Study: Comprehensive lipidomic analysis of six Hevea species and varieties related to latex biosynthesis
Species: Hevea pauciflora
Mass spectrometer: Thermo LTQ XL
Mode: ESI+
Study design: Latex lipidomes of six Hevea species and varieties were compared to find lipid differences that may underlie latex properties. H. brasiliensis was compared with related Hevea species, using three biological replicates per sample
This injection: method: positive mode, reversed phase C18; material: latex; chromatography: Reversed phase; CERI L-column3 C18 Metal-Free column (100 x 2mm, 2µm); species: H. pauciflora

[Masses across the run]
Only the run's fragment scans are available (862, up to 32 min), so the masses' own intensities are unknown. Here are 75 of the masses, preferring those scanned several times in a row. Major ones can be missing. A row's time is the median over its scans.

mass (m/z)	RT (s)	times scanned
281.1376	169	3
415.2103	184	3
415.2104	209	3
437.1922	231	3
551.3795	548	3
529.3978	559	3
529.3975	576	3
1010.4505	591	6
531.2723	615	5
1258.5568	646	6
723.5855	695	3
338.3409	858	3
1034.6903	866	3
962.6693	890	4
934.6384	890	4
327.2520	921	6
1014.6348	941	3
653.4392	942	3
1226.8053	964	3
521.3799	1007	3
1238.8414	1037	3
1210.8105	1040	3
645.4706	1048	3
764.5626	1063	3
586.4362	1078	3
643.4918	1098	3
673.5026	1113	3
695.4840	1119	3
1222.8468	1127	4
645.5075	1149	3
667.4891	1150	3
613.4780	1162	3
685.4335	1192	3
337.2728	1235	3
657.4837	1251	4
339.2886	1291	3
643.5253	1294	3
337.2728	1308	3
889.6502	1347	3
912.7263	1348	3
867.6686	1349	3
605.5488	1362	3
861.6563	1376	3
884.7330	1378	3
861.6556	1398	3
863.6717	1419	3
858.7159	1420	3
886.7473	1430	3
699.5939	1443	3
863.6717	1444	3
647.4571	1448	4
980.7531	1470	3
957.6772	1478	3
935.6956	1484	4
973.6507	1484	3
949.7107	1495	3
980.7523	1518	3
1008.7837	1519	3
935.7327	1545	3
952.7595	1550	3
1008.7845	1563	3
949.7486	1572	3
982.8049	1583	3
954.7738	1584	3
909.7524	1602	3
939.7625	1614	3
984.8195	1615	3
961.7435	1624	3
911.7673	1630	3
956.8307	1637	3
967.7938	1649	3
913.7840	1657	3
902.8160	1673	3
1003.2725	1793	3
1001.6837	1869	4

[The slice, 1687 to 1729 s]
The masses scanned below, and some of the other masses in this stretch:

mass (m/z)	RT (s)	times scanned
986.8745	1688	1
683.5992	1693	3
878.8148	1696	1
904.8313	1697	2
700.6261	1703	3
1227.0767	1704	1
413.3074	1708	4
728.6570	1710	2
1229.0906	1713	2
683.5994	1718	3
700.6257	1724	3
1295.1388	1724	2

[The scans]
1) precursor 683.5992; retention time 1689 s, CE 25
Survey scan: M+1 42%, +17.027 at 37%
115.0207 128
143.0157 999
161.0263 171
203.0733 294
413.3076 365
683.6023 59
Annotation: Tentatively octadecyl 3-(3-octadecoxy-3-oxopropyl)sulfanylpropanoate, CCCCCCCCCCCCCCCCCCOC(=O)CCSCCC(=O)OCCCCCCCCCCCCCCCCCC or a related isomer (C42H82O4S, [M+H]+).
Annotated peaks: m/z 115.0207 C5H7OS+; m/z 143.0157 C6H7O2S+; m/z 161.0263 C6H9O3S+; m/z 203.0733 C9H15O3S+; m/z 683.6023 precursor

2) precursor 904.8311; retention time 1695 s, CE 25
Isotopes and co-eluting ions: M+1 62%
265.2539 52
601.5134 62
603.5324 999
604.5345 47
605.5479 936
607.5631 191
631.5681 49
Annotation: [M+NH4]+ of TG 54:2, C57H106O6 (rule-based lipid annotation).
Annotated peaks: m/z 603.5324 C39H71O4+; m/z 605.5479 C39H73O4+; m/z 607.5631 C39H75O4+

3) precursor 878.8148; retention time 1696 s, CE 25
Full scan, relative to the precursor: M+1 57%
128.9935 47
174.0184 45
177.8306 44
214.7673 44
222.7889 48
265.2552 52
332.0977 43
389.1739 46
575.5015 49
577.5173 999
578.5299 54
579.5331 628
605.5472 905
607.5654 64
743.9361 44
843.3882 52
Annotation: [M+NH4]+ of TG 52:1, C55H104O6 (rule-based lipid annotation).
Annotated peaks: m/z 577.5173 C37H69O4+; m/z 579.5331 C37H71O4+; m/z 605.5472 C39H73O4+

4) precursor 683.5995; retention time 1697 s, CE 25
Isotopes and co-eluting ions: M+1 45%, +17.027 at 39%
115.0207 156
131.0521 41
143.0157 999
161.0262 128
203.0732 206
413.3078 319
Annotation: Tentatively octadecyl 3-(3-octadecoxy-3-oxopropyl)sulfanylpropanoate, CCCCCCCCCCCCCCCCCCOC(=O)CCSCCC(=O)OCCCCCCCCCCCCCCCCCC or a related isomer (C42H82O4S, [M+H]+).
Annotated peaks: m/z 115.0207 C5H7OS+; m/z 131.0521 C6H11OS+; m/z 143.0157 C6H7O2S+; m/z 161.0262 C6H9O3S+; m/z 203.0732 C9H15O3S+

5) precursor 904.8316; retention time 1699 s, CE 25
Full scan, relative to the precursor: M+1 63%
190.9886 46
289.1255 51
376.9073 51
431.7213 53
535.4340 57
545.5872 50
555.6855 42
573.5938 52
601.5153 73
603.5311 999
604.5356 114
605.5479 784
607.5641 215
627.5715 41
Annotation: triacylglycerol; TG 54:2; C57H106O6; [M+NH4]+. Sum composition; the individual chains are not resolved.
Annotated peaks: m/z 535.4340 C33H59O5+; m/z 573.5938 C40H77O+; m/z 603.5311 C39H71O4+; m/z 605.5479 C39H73O4+; m/z 607.5641 C39H75O4+

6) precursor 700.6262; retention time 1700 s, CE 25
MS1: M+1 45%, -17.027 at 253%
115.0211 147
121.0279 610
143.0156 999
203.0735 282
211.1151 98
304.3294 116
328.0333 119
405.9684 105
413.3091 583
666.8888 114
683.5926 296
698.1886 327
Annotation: Tentative composition C42H86NO4S+. Another ion of the same compound would help confirm this.
Annotated peaks: m/z 115.0211 C5H7OS+; m/z 121.0279 C7H5O2+; m/z 143.0156 C6H7O2S+; m/z 203.0735 C9H15O3S+

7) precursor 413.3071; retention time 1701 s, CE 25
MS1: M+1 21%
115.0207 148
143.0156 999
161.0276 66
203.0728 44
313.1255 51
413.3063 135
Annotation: Tentative composition C24H45O3S+. May be an in-source fragment.
Annotated peaks: m/z 115.0207 C5H7OS+; m/z 143.0156 C6H7O2S+; m/z 203.0728 C9H15O3S+; m/z 413.3063 precursor

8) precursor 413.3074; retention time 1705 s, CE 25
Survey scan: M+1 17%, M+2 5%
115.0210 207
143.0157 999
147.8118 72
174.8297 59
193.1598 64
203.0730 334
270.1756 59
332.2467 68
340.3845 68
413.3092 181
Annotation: Tentative composition C24H45O3S+. May be an in-source fragment.
Annotated peaks: m/z 115.0210 C5H7OS+; m/z 143.0157 C6H7O2S+; m/z 203.0730 C9H15O3S+; m/z 413.3092 precursor

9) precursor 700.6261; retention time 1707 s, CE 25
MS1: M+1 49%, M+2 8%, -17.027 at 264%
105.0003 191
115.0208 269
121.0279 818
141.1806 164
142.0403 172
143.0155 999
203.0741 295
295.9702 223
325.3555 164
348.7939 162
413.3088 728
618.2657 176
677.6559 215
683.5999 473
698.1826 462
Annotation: Tentative composition C42H86NO4S+. Another ion of the same compound would help confirm this.

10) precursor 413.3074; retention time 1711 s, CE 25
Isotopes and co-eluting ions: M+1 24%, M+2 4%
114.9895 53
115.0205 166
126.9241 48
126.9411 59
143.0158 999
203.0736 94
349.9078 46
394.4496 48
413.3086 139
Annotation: Tentative composition C24H45O3S+. May be an in-source fragment.
Annotated peaks: m/z 115.0205 C5H7OS+; m/z 143.0158 C6H7O2S+; m/z 203.0736 C9H15O3S+; m/z 413.3086 precursor

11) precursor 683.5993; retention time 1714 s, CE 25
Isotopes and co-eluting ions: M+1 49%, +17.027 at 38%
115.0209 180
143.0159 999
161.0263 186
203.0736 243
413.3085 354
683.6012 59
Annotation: Tentatively octadecyl 3-(3-octadecoxy-3-oxopropyl)sulfanylpropanoate, CCCCCCCCCCCCCCCCCCOC(=O)CCSCCC(=O)OCCCCCCCCCCCCCCCCCC or a related isomer (C42H82O4S, [M+H]+).
Annotated peaks: m/z 115.0209 C5H7OS+; m/z 143.0159 C6H7O2S+; m/z 161.0263 C6H9O3S+; m/z 203.0736 C9H15O3S+; m/z 683.6012 precursor

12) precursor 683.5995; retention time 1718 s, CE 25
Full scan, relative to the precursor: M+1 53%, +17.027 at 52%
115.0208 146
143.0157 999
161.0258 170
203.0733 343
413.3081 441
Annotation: Tentatively octadecyl 3-(3-octadecoxy-3-oxopropyl)sulfanylpropanoate, CCCCCCCCCCCCCCCCCCOC(=O)CCSCCC(=O)OCCCCCCCCCCCCCCCCCC or a related isomer (C42H82O4S, [M+H]+).
Annotated peaks: m/z 115.0208 C5H7OS+; m/z 143.0157 C6H7O2S+; m/z 161.0258 C6H9O3S+; m/z 203.0733 C9H15O3S+

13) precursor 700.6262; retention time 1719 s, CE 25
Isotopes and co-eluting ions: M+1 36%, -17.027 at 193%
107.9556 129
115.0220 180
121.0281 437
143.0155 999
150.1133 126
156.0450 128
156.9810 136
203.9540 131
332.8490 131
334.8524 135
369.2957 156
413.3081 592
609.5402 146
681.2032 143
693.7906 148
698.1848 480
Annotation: Tentative composition C42H86NO4S+. Another ion of the same compound would help confirm this. Some main peaks are unassigned, so the spectrum may be mixed.

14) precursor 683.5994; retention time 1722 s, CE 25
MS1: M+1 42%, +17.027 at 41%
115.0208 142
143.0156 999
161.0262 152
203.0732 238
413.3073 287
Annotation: Tentatively octadecyl 3-(3-octadecoxy-3-oxopropyl)sulfanylpropanoate, CCCCCCCCCCCCCCCCCCOC(=O)CCSCCC(=O)OCCCCCCCCCCCCCCCCCC or a related isomer (C42H82O4S, [M+H]+).
Annotated peaks: m/z 115.0208 C5H7OS+; m/z 143.0156 C6H7O2S+; m/z 161.0262 C6H9O3S+; m/z 203.0732 C9H15O3S+; m/z 413.3073 C24H45O3S+

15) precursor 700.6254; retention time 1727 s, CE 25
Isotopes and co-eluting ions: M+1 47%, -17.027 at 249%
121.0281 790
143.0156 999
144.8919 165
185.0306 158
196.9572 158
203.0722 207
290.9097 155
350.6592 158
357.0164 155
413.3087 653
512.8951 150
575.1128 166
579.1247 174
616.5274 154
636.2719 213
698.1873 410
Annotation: Tentative composition C42H86NO4S+. Another ion of the same compound would help confirm this.

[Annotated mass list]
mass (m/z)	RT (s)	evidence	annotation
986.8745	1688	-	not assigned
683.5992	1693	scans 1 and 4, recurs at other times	tentatively octadecyl 3-(3-octadecoxy-3-oxopropyl)sulfanylpropanoate or an isomer, C42H82O4S [M+H]+, usually a lab contaminant (perhaps background, or a peak's tail)
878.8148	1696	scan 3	TG 52:1, C55H104O6 [M+NH4]+
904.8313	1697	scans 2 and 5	TG 54:2, C57H106O6 [M+NH4]+
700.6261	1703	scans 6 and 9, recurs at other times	tentatively C42H86NO4S+ (perhaps background, or a peak's tail)
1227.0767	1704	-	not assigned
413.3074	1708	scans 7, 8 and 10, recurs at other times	tentatively C24H45O3S+ (perhaps background, or a peak's tail)
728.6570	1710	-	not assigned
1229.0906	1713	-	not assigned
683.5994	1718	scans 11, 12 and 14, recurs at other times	tentatively octadecyl 3-(3-octadecoxy-3-oxopropyl)sulfanylpropanoate or an isomer, C42H82O4S [M+H]+, usually a lab contaminant (perhaps background, or a peak's tail)
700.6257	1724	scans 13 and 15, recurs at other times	tentatively C42H86NO4S+ (the spectrum may be mixed) (perhaps background, or a peak's tail)
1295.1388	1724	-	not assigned